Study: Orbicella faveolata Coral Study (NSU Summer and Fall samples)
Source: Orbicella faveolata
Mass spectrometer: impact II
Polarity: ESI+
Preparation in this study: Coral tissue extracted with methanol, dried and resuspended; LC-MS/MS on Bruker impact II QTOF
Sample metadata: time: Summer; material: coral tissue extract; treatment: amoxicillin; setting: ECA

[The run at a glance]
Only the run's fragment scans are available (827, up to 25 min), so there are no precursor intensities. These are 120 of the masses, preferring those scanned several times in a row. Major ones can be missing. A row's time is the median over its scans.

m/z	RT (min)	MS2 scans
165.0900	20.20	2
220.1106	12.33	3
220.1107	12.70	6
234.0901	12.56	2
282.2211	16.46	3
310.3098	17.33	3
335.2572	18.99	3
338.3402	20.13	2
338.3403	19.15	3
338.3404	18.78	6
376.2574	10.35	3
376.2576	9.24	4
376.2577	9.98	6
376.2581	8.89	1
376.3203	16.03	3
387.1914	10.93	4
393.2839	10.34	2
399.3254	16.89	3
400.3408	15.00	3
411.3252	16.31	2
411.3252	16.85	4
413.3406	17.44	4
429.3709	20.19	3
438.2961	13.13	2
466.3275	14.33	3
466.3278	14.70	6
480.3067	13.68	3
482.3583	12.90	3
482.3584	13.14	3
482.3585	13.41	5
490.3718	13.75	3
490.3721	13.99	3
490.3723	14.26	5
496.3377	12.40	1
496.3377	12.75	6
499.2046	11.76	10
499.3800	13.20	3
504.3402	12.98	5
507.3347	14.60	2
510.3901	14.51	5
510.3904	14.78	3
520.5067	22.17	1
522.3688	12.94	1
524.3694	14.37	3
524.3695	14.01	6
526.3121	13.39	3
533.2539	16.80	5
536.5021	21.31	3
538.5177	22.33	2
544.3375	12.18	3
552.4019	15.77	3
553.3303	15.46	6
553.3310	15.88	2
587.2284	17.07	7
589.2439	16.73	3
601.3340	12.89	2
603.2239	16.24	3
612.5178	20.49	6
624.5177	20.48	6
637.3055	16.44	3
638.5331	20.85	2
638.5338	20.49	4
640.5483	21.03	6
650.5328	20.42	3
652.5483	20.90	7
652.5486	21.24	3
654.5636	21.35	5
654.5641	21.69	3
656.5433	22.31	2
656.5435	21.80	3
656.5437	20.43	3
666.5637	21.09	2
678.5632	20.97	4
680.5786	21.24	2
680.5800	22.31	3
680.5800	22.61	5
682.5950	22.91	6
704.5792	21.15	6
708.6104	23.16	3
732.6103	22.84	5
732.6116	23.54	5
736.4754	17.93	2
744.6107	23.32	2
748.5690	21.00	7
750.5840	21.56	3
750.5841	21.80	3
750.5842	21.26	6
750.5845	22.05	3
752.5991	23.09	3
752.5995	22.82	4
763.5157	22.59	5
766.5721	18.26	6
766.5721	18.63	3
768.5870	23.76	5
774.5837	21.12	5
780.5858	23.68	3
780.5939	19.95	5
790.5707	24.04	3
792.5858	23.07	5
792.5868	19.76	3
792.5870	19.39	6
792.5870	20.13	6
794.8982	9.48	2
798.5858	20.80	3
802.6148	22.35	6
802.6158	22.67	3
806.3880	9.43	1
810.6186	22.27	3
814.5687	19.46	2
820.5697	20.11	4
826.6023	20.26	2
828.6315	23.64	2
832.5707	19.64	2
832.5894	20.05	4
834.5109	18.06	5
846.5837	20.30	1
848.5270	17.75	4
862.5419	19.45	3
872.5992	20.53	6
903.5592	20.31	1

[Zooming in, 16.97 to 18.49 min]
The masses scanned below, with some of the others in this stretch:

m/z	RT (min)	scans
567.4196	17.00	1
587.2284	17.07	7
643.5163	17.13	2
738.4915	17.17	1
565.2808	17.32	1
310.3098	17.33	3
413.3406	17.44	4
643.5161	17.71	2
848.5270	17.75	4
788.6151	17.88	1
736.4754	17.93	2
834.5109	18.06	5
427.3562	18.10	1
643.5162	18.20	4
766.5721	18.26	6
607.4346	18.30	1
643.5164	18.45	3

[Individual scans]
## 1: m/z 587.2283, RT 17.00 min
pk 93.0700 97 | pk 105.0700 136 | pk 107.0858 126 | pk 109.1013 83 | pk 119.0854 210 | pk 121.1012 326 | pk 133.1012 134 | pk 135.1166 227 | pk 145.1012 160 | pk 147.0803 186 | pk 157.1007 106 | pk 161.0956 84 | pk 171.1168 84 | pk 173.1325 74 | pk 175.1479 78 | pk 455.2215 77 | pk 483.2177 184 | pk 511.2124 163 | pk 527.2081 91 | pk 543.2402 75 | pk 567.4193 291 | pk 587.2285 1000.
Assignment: Best ion formula, uncertain: C35H31N4O5+. This scan alone may not settle the call. Confidence 0.56.
Candidates for C35H30N4O5 [M+H]+, with the chance of each:
- C=CC1=C(C)c2cc3[nH]c(c(C=CC(=O)O)c3C)c3c4nc(cc5[nH]c(cc1n2)c(C)c5C=C)C(C)=C4C(=O)C3C(=O)OC (0.23)
- other (0.77)
Fragment ions:
- m/z 93.0700 C7H9+
- m/z 105.0700 C8H9+
- m/z 107.0858 C8H11+
- m/z 109.1013 C8H13+
- m/z 119.0854 C9H11+
- m/z 121.1012 C9H13+
- m/z 133.1012 C10H13+
- m/z 135.1166 C10H15+
- m/z 145.1012 C11H13+
- m/z 147.0803 C10H11O+
- m/z 157.1007 C12H13+
- m/z 161.0956 C11H13O+
- m/z 171.1168 C13H15+
- m/z 173.1325 C13H17+
- m/z 175.1479 C13H19+
- m/z 511.2124 C33H27N4O2+ (C2H4O3 lost)
- m/z 527.2081 C33H27N4O3+ (C2H4O2 lost)
- m/z 543.2402 C34H31N4O3+ (CO2 lost)
- m/z 587.2285 C35H31N4O5+ precursor

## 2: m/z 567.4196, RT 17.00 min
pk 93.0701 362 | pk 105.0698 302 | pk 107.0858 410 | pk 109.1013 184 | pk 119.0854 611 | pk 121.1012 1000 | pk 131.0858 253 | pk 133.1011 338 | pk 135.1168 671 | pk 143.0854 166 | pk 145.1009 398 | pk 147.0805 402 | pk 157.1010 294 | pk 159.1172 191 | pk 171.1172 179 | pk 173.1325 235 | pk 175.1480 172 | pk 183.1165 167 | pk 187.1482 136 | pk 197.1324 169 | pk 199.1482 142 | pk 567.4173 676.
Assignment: Best ion formula, uncertain: C40H55O2+. Confidence 0.70. Class: Prenol lipids.
Candidates for C40H54O2 [M+H]+, with the chance of each:
- Eschscholtzxanthin, CC(C=CC=CC(C)=CC=CC(C)=CC=C1C(C)=CC(O)CC1(C)C)=CC=CC(C)=CC=C1C(C)=CC(O)CC1(C)C (0.21)
- CC(C=CC=C(C)C=CC1C(C)=CC=CC1(C)C)=CC=CC=C(C)C=CC=C(C)C(=O)CC1=C(C)CC(O)CC1(C)C (in silico) (0.03)
- other (0.76)
Fragment ions:
- m/z 93.0701 C7H9+
- m/z 105.0698 C8H9+
- m/z 107.0858 C8H11+
- m/z 109.1013 C8H13+
- m/z 119.0854 C9H11+
- m/z 121.1012 C9H13+
- m/z 131.0858 C10H11+
- m/z 133.1011 C10H13+
- m/z 135.1168 C10H15+
- m/z 143.0854 C11H11+
- m/z 145.1009 C11H13+
- m/z 147.0805 C10H11O+
- m/z 157.1010 C12H13+
- m/z 159.1172 C12H15+
- m/z 171.1172 C13H15+
- m/z 173.1325 C13H17+
- m/z 175.1480 C13H19+
- m/z 183.1165 C14H15+
- m/z 187.1482 C14H19+
- m/z 197.1324 C15H17+
- m/z 199.1482 C15H19+
- m/z 567.4173 C40H55O2+ precursor

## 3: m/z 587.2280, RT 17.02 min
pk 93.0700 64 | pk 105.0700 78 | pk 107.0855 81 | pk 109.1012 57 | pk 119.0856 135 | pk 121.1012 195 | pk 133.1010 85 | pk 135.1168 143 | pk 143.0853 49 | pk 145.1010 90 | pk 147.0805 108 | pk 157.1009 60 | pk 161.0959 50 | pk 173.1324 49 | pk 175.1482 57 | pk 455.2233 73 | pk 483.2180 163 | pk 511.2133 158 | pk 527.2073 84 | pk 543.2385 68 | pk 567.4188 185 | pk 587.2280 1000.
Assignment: Best ion formula, uncertain: C35H31N4O5+. This scan alone may not settle the call. Confidence 0.61.
Candidates for C35H30N4O5 [M+H]+, with the chance of each:
- C=CC1=C(C)c2cc3[nH]c(c(C=CC(=O)O)c3C)c3c4nc(cc5[nH]c(cc1n2)c(C)c5C=C)C(C)=C4C(=O)C3C(=O)OC (0.23)
- other (0.77)
Fragment ions:
- m/z 93.0700 C7H9+
- m/z 105.0700 C8H9+
- m/z 107.0855 C8H11+
- m/z 109.1012 C8H13+
- m/z 119.0856 C9H11+
- m/z 121.1012 C9H13+
- m/z 133.1010 C10H13+
- m/z 135.1168 C10H15+
- m/z 143.0853 C11H11+
- m/z 145.1010 C11H13+
- m/z 147.0805 C10H11O+
- m/z 157.1009 C12H13+
- m/z 161.0959 C11H13O+
- m/z 173.1324 C13H17+
- m/z 175.1482 C13H19+
- m/z 511.2133 C33H27N4O2+ (C2H4O3 lost)
- m/z 527.2073 C33H27N4O3+ (C2H4O2 lost)
- m/z 543.2385 C34H31N4O3+ (CO2 lost)
- m/z 587.2280 C35H31N4O5+ precursor

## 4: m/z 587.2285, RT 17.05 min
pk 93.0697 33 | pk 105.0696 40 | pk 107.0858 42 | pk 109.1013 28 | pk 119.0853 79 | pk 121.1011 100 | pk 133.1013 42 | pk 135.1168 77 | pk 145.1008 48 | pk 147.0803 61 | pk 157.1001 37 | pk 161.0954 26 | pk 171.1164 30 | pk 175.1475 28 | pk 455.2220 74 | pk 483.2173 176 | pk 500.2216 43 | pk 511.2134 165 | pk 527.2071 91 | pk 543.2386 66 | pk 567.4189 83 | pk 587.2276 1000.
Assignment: Best ion formula, uncertain: C35H31N4O5+. This scan alone may not settle the call. Confidence 0.59.
Candidates for C35H30N4O5 [M+H]+, with the chance of each:
- C=CC1=C(C)c2cc3[nH]c(c(C=CC(=O)O)c3C)c3c4nc(cc5[nH]c(cc1n2)c(C)c5C=C)C(C)=C4C(=O)C3C(=O)OC (0.23)
- other (0.77)
Fragment ions:
- m/z 93.0697 C7H9+
- m/z 105.0696 C8H9+
- m/z 107.0858 C8H11+
- m/z 109.1013 C8H13+
- m/z 119.0853 C9H11+
- m/z 121.1011 C9H13+
- m/z 133.1013 C10H13+
- m/z 135.1168 C10H15+
- m/z 145.1008 C11H13+
- m/z 147.0803 C10H11O+
- m/z 157.1001 C12H13+
- m/z 161.0954 C11H13O+
- m/z 171.1164 C13H15+
- m/z 175.1475 C13H19+
- m/z 500.2216 C34H30NO3+ (CHN3O2 lost)
- m/z 511.2134 C33H27N4O2+ (C2H4O3 lost)
- m/z 527.2071 C33H27N4O3+ (C2H4O2 lost)
- m/z 543.2386 C34H31N4O3+ (CO2 lost)
- m/z 587.2276 C35H31N4O5+ precursor

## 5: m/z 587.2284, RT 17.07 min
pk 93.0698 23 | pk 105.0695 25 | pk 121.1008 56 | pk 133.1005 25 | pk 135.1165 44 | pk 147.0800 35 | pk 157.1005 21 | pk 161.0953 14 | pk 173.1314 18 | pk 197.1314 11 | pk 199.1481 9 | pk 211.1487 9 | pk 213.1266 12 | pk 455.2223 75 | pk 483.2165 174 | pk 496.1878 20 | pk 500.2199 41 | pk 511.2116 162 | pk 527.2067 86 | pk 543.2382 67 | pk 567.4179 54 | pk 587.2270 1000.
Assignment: Best ion formula, uncertain: C35H31N4O5+. This scan alone may not settle the call. Confidence 0.59.
Candidates for C35H30N4O5 [M+H]+, with the chance of each:
- C=CC1=C(C)c2cc3[nH]c(c(C=CC(=O)O)c3C)c3c4nc(cc5[nH]c(cc1n2)c(C)c5C=C)C(C)=C4C(=O)C3C(=O)OC (0.23)
- other (0.77)
Fragment ions:
- m/z 93.0698 C7H9+
- m/z 105.0695 C8H9+
- m/z 121.1008 C9H13+
- m/z 133.1005 C10H13+
- m/z 135.1165 C10H15+
- m/z 147.0800 C10H11O+
- m/z 157.1005 C12H13+
- m/z 161.0953 C11H13O+
- m/z 173.1314 C13H17+
- m/z 197.1314 C15H17+
- m/z 199.1481 C15H19+
- m/z 211.1487 C16H19+
- m/z 213.1266 C15H17O+
- m/z 511.2116 C33H27N4O2+ (C2H4O3 lost)
- m/z 527.2067 C33H27N4O3+ (C2H4O2 lost)
- m/z 543.2382 C34H31N4O3+ (CO2 lost)
- m/z 587.2270 C35H31N4O5+ precursor

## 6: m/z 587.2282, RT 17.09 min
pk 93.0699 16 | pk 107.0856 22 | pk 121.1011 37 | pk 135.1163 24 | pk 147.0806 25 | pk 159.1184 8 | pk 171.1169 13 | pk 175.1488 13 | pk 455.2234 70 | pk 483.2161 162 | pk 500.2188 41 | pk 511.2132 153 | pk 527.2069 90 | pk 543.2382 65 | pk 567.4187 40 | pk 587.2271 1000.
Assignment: Best ion formula, uncertain: C35H31N4O5+. This scan alone may not settle the call. Confidence 0.68.
Candidates for C35H30N4O5 [M+H]+, with the chance of each:
- C=CC1=C(C)c2cc3[nH]c(c(C=CC(=O)O)c3C)c3c4nc(cc5[nH]c(cc1n2)c(C)c5C=C)C(C)=C4C(=O)C3C(=O)OC (0.27)
- other (0.73)
Fragment ions:
- m/z 93.0699 C7H9+
- m/z 107.0856 C8H11+
- m/z 121.1011 C9H13+
- m/z 135.1163 C10H15+
- m/z 147.0806 C10H11O+
- m/z 171.1169 C13H15+
- m/z 175.1488 C13H19+
- m/z 511.2132 C33H27N4O2+ (C2H4O3 lost)
- m/z 527.2069 C33H27N4O3+ (C2H4O2 lost)
- m/z 543.2382 C34H31N4O3+ (CO2 lost)
- m/z 587.2271 C35H31N4O5+ precursor

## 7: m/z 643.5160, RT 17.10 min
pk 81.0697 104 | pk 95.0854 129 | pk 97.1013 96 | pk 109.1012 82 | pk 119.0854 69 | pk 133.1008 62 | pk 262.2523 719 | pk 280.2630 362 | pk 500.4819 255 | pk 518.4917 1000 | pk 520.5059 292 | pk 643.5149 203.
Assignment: Ion C36H72N2O5P+, likely [M+H]+ of C36H71N2O5P; structure open. Confidence 0.72.
Candidates for C36H71N2O5P [M+H]+, with the chance of each:
- CCCCCCCCCC=CCCC=CC(O)C(COP(=O)(O)CCN)NC(=O)CCCCCCCCCCCCCCC (0.57)
- other (0.43)
Fragment ions:
- m/z 81.0697 C6H9+
- m/z 95.0854 C7H11+
- m/z 97.1013 C7H13+
- m/z 109.1012 C8H13+
- m/z 119.0854 C9H11+
- m/z 133.1008 C10H13+
- m/z 262.2523 C18H32N+
- m/z 280.2630 C18H34NO+
- m/z 500.4819 C34H62NO+
- m/z 518.4917 C34H64NO2+ (C2H8NO3P lost)
- m/z 520.5059 C34H66NO2+ (C2H6NO3P lost)
- m/z 643.5149 C36H72N2O5P+ precursor

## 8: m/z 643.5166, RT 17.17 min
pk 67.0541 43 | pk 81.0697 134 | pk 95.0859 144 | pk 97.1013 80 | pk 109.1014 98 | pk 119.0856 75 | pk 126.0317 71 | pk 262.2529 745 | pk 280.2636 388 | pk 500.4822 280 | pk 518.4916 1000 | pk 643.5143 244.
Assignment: Ion C36H72N2O5P+, likely [M+H]+ of C36H71N2O5P; structure open. Confidence 0.72.
Candidates for C36H71N2O5P [M+H]+, with the chance of each:
- CCCCCCCCCC=CCCC=CC(O)C(COP(=O)(O)CCN)NC(=O)CCCCCCCCCCCCCCC (0.57)
- other (0.43)
Fragment ions:
- m/z 67.0541 C5H7+
- m/z 81.0697 C6H9+
- m/z 95.0859 C7H11+
- m/z 97.1013 C7H13+
- m/z 109.1014 C8H13+
- m/z 119.0856 C9H11+
- m/z 126.0317 C2H9NO3P+
- m/z 262.2529 C18H32N+
- m/z 280.2636 C18H34NO+
- m/z 500.4822 C34H62NO+
- m/z 518.4916 C34H64NO2+ (C2H8NO3P lost)
- m/z 643.5143 C36H72N2O5P+ precursor

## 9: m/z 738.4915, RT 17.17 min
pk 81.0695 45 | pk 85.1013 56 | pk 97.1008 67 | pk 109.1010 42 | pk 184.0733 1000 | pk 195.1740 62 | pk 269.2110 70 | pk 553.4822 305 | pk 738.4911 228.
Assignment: Low-mass fragments fit 97.1008 C7H13+, 85.1013 C6H13+. Tentative formulas, best first: C44H68NO8+, score 0.41.

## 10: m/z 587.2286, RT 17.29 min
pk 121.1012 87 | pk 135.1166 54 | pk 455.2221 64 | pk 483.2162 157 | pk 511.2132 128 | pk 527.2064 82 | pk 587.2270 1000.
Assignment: Best ion formula, uncertain: C25H40NaO14+. This scan alone may not settle the call. Confidence 0.74.
Fragment ions:
- m/z 121.1012 C9H13+
- m/z 135.1166 C10H15+
- m/z 455.2221 C21H36NaO9+ (C4H4O5 lost)
- m/z 511.2132 C23H36NaO11+ (C2H4O3 lost)
- m/z 527.2064 C23H36NaO12+ (C2H4O2 lost)
- m/z 587.2270 C25H40NaO14+ precursor

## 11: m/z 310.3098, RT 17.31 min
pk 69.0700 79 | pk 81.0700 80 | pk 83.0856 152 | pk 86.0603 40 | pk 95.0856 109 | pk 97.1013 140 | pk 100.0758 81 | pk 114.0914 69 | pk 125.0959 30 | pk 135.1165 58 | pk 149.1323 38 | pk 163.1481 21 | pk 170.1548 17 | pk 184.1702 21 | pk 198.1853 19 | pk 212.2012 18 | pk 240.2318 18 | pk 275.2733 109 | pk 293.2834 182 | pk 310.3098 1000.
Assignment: Ion C20H40NO+, likely [M+H]+ of C20H39NO; structure open. Confidence 0.83.
Fragment ions:
- m/z 69.0700 C5H9+
- m/z 81.0700 C6H9+
- m/z 83.0856 C6H11+
- m/z 86.0603 C4H8NO+
- m/z 95.0856 C7H11+
- m/z 97.1013 C7H13+
- m/z 100.0758 C5H10NO+
- m/z 114.0914 C6H12NO+ (C14H28 lost)
- m/z 125.0959 C8H13O+ (C12H27N lost)
- m/z 135.1165 C10H15+
- m/z 149.1323 C11H17+
- m/z 163.1481 C12H19+
- m/z 184.1702 C11H22NO+ (C9H18 lost)
- m/z 198.1853 C12H24NO+ (C8H16 lost)
- m/z 212.2012 C13H26NO+ (C7H14 lost)
- m/z 240.2318 C15H30NO+ (C5H10 lost)
- m/z 275.2733 C20H35+ (H2O + NH3 lost)
- m/z 293.2834 C20H37O+ (NH3 lost)
- m/z 310.3098 C20H40NO+ precursor

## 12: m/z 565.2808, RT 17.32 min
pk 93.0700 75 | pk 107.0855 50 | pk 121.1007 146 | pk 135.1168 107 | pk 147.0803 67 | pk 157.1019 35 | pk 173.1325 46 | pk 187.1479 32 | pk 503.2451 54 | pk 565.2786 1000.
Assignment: Low-mass fragments fit 173.1325 C13H17+, 135.1168 C10H15+, 121.1007 C9H13+, 107.0855 C8H11+, 93.0700 C7H9+.

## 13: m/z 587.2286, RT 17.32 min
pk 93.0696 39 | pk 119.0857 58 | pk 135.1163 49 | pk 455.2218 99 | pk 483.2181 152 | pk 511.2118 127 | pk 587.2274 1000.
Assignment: Best ion formula, uncertain: C25H40NaO14+. This scan alone may not settle the call. Confidence 0.74.
Fragment ions:
- m/z 93.0696 C7H9+
- m/z 119.0857 C9H11+
- m/z 135.1163 C10H15+
- m/z 455.2218 C21H36NaO9+ (C4H4O5 lost)
- m/z 483.2181 C22H36NaO10+ (C3H4O4 lost)
- m/z 511.2118 C23H36NaO11+ (C2H4O3 lost)
- m/z 587.2274 C25H40NaO14+ precursor

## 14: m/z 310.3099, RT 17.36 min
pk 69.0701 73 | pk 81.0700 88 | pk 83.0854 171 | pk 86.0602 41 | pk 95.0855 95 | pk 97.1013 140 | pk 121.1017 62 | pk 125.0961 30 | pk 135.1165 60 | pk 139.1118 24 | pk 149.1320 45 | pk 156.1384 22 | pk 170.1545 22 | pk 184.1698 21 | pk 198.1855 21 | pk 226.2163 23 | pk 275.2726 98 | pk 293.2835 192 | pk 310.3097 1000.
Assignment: Ion C20H40NO+, likely [M+H]+ of C20H39NO; structure open. Confidence 0.84.
Fragment ions:
- m/z 69.0701 C5H9+
- m/z 81.0700 C6H9+
- m/z 83.0854 C6H11+
- m/z 86.0602 C4H8NO+
- m/z 95.0855 C7H11+
- m/z 97.1013 C7H13+
- m/z 121.1017 C9H13+
- m/z 125.0961 C8H13O+ (C12H27N lost)
- m/z 135.1165 C10H15+
- m/z 139.1118 C9H15O+ (C11H25N lost)
- m/z 149.1320 C11H17+
- m/z 156.1384 C9H18NO+ (C11H22 lost)
- m/z 170.1545 C10H20NO+ (C10H20 lost)
- m/z 184.1698 C11H22NO+ (C9H18 lost)
- m/z 198.1855 C12H24NO+ (C8H16 lost)
- m/z 226.2163 C14H28NO+ (C6H12 lost)
- m/z 275.2726 C20H35+ (H2O + NH3 lost)
- m/z 293.2835 C20H37O+ (NH3 lost)
- m/z 310.3097 C20H40NO+ precursor

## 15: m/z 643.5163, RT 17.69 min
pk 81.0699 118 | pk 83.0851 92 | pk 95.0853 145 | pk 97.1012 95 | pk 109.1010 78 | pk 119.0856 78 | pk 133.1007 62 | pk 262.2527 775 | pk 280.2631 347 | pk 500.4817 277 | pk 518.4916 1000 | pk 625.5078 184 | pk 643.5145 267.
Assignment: Ion C36H72N2O5P+, likely [M+H]+ of C36H71N2O5P; structure open. Confidence 0.73.
Candidates for C36H71N2O5P [M+H]+, with the chance of each:
- CCCCCCCCCC=CCCC=CC(O)C(COP(=O)(O)CCN)NC(=O)CCCCCCCCCCCCCCC (0.57)
- other (0.43)
Fragment ions:
- m/z 81.0699 C6H9+
- m/z 83.0851 C6H11+
- m/z 95.0853 C7H11+
- m/z 97.1012 C7H13+
- m/z 109.1010 C8H13+
- m/z 119.0856 C9H11+
- m/z 133.1007 C10H13+
- m/z 262.2527 C18H32N+
- m/z 280.2631 C18H34NO+
- m/z 500.4817 C34H62NO+
- m/z 518.4916 C34H64NO2+ (C2H8NO3P lost)
- m/z 625.5078 C36H70N2O4P+ (H2O lost)
- m/z 643.5145 C36H72N2O5P+ precursor

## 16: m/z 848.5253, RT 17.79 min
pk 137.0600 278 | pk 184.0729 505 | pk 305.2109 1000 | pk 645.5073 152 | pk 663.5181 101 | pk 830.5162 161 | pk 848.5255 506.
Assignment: Neutral losses: H2O to 830.5162. Low-mass fragments fit 137.0600 C8H9O2+.

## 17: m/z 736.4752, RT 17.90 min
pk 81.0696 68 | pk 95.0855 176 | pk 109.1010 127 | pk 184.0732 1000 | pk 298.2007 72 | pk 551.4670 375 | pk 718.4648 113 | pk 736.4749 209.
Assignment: Neutral losses: H2O to 718.4648. Tentative formulas, best first: C44H66NO8+, score 0.79. The first would be C44H65NO8 as [M+H]+. Assuming C44H66NO8+: assigned ions: 718.4648 C44H64NO7+, 298.2007 C16H28NO4+, 109.1010 C8H13+, 95.0855 C7H11+, 81.0696 C6H9+.

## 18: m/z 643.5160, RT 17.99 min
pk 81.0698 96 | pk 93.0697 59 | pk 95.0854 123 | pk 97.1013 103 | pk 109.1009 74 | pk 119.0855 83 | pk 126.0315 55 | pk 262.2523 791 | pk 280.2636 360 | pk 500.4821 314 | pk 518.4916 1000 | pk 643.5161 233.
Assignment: Ion C36H72N2O5P+, likely [M+H]+ of C36H71N2O5P; structure open. Confidence 0.72.
Candidates for C36H71N2O5P [M+H]+, with the chance of each:
- CCCCCCCCCC=CCCC=CC(O)C(COP(=O)(O)CCN)NC(=O)CCCCCCCCCCCCCCC (0.57)
- other (0.43)
Fragment ions:
- m/z 81.0698 C6H9+
- m/z 93.0697 C7H9+
- m/z 95.0854 C7H11+
- m/z 97.1013 C7H13+
- m/z 109.1009 C8H13+
- m/z 119.0855 C9H11+
- m/z 126.0315 C2H9NO3P+
- m/z 262.2523 C18H32N+
- m/z 280.2636 C18H34NO+
- m/z 500.4821 C34H62NO+
- m/z 518.4916 C34H64NO2+ (C2H8NO3P lost)
- m/z 643.5161 C36H72N2O5P+ precursor

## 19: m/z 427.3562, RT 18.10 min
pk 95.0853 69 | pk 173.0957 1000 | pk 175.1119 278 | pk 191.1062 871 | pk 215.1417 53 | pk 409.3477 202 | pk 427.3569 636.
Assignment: Composition C29H47O2+; not identified further. Confidence 1.00. Class: Steroids and steroid derivatives.
Fragment ions:
- m/z 95.0853 C7H11+
- m/z 173.0957 C12H13O+
- m/z 175.1119 C12H15O+
- m/z 191.1062 C12H15O2+
- m/z 215.1417 C15H19O+
- m/z 409.3477 C29H45O+ (H2O lost)
- m/z 427.3569 C29H47O2+ precursor

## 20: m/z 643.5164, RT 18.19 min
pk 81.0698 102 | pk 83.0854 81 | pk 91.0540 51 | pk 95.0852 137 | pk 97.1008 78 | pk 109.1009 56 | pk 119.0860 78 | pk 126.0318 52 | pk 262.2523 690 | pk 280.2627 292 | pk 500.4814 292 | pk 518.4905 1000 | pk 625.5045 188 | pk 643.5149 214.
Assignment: Ion C36H72N2O5P+, likely [M+H]+ of C36H71N2O5P; structure open. Confidence 0.73.
Candidates for C36H71N2O5P [M+H]+, with the chance of each:
- CCCCCCCCCC=CCCC=CC(O)C(COP(=O)(O)CCN)NC(=O)CCCCCCCCCCCCCCC (0.57)
- other (0.43)
Fragment ions:
- m/z 81.0698 C6H9+
- m/z 83.0854 C6H11+
- m/z 91.0540 C7H7+
- m/z 95.0852 C7H11+
- m/z 97.1008 C7H13+
- m/z 109.1009 C8H13+
- m/z 119.0860 C9H11+
- m/z 126.0318 C2H9NO3P+
- m/z 262.2523 C18H32N+
- m/z 280.2627 C18H34NO+
- m/z 500.4814 C34H62NO+
- m/z 518.4905 C34H64NO2+ (C2H8NO3P lost)
- m/z 625.5045 C36H70N2O4P+ (H2O lost)
- m/z 643.5149 C36H72N2O5P+ precursor

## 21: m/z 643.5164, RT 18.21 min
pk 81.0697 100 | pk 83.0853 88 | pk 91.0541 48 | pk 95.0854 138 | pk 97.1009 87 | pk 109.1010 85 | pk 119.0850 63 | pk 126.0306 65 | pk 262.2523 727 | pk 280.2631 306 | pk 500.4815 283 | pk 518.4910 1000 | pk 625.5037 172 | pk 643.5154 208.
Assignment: Ion C36H72N2O5P+, likely [M+H]+ of C36H71N2O5P; structure open. Confidence 0.73.
Candidates for C36H71N2O5P [M+H]+, with the chance of each:
- CCCCCCCCCC=CCCC=CC(O)C(COP(=O)(O)CCN)NC(=O)CCCCCCCCCCCCCCC (0.57)
- other (0.43)
Fragment ions:
- m/z 81.0697 C6H9+
- m/z 83.0853 C6H11+
- m/z 91.0541 C7H7+
- m/z 95.0854 C7H11+
- m/z 97.1009 C7H13+
- m/z 109.1010 C8H13+
- m/z 119.0850 C9H11+
- m/z 126.0306 C2H9NO3P+
- m/z 262.2523 C18H32N+
- m/z 280.2631 C18H34NO+
- m/z 500.4815 C34H62NO+
- m/z 518.4910 C34H64NO2+ (C2H8NO3P lost)
- m/z 625.5037 C36H70N2O4P+ (H2O lost)
- m/z 643.5154 C36H72N2O5P+ precursor

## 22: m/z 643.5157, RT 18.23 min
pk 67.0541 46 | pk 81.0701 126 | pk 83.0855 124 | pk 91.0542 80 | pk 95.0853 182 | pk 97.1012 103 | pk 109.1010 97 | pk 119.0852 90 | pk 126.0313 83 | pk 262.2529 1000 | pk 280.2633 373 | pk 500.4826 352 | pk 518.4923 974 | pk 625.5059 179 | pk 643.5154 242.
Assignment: Ion C36H72N2O5P+, likely [M+H]+ of C36H71N2O5P; structure open. Confidence 0.73.
Candidates for C36H71N2O5P [M+H]+, with the chance of each:
- CCCCCCCCCC=CCCC=CC(O)C(COP(=O)(O)CCN)NC(=O)CCCCCCCCCCCCCCC (0.57)
- other (0.43)
Fragment ions:
- m/z 67.0541 C5H7+
- m/z 81.0701 C6H9+
- m/z 83.0855 C6H11+
- m/z 91.0542 C7H7+
- m/z 95.0853 C7H11+
- m/z 97.1012 C7H13+
- m/z 109.1010 C8H13+
- m/z 119.0852 C9H11+
- m/z 126.0313 C2H9NO3P+
- m/z 262.2529 C18H32N+
- m/z 280.2633 C18H34NO+
- m/z 500.4826 C34H62NO+
- m/z 518.4923 C34H64NO2+ (C2H8NO3P lost)
- m/z 625.5059 C36H70N2O4P+ (H2O lost)
- m/z 643.5154 C36H72N2O5P+ precursor

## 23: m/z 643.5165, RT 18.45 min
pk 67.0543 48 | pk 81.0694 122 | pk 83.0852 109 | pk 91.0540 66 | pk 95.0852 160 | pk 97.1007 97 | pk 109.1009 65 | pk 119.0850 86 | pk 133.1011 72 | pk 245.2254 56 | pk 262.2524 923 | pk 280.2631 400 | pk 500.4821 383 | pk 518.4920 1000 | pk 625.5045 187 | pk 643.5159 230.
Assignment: Ion C36H72N2O5P+, likely [M+H]+ of C36H71N2O5P; structure open. Confidence 0.73.
Candidates for C36H71N2O5P [M+H]+, with the chance of each:
- CCCCCCCCCC=CCCC=CC(O)C(COP(=O)(O)CCN)NC(=O)CCCCCCCCCCCCCCC (0.57)
- other (0.43)
Fragment ions:
- m/z 67.0543 C5H7+
- m/z 81.0694 C6H9+
- m/z 83.0852 C6H11+
- m/z 91.0540 C7H7+
- m/z 95.0852 C7H11+
- m/z 97.1007 C7H13+
- m/z 109.1009 C8H13+
- m/z 119.0850 C9H11+
- m/z 133.1011 C10H13+
- m/z 245.2254 C18H29+
- m/z 262.2524 C18H32N+
- m/z 280.2631 C18H34NO+
- m/z 500.4821 C34H62NO+
- m/z 518.4920 C34H64NO2+ (C2H8NO3P lost)
- m/z 625.5045 C36H70N2O4P+ (H2O lost)
- m/z 643.5159 C36H72N2O5P+ precursor

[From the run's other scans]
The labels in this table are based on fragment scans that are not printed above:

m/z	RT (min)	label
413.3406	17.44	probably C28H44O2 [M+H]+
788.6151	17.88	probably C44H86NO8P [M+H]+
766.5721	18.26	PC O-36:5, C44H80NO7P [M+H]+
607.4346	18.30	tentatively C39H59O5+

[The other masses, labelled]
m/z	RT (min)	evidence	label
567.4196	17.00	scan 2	tentatively C40H55O2+
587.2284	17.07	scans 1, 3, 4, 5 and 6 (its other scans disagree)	tentatively C35H31N4O5+
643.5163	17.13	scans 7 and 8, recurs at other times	probably C36H71N2O5P [M+H]+ (perhaps background, or a peak's tail)
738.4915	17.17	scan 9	not assigned
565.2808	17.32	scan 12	not assigned
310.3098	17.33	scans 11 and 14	probably C20H39NO [M+H]+
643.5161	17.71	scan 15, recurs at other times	probably C36H71N2O5P [M+H]+ (perhaps background, or a peak's tail)
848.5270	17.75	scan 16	not assigned
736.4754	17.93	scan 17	not assigned
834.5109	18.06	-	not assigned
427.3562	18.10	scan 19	C29H47O2+
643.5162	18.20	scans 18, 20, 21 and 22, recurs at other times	probably C36H71N2O5P [M+H]+ (perhaps background, or a peak's tail)
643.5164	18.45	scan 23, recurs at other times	probably C36H71N2O5P [M+H]+ (perhaps background, or a peak's tail)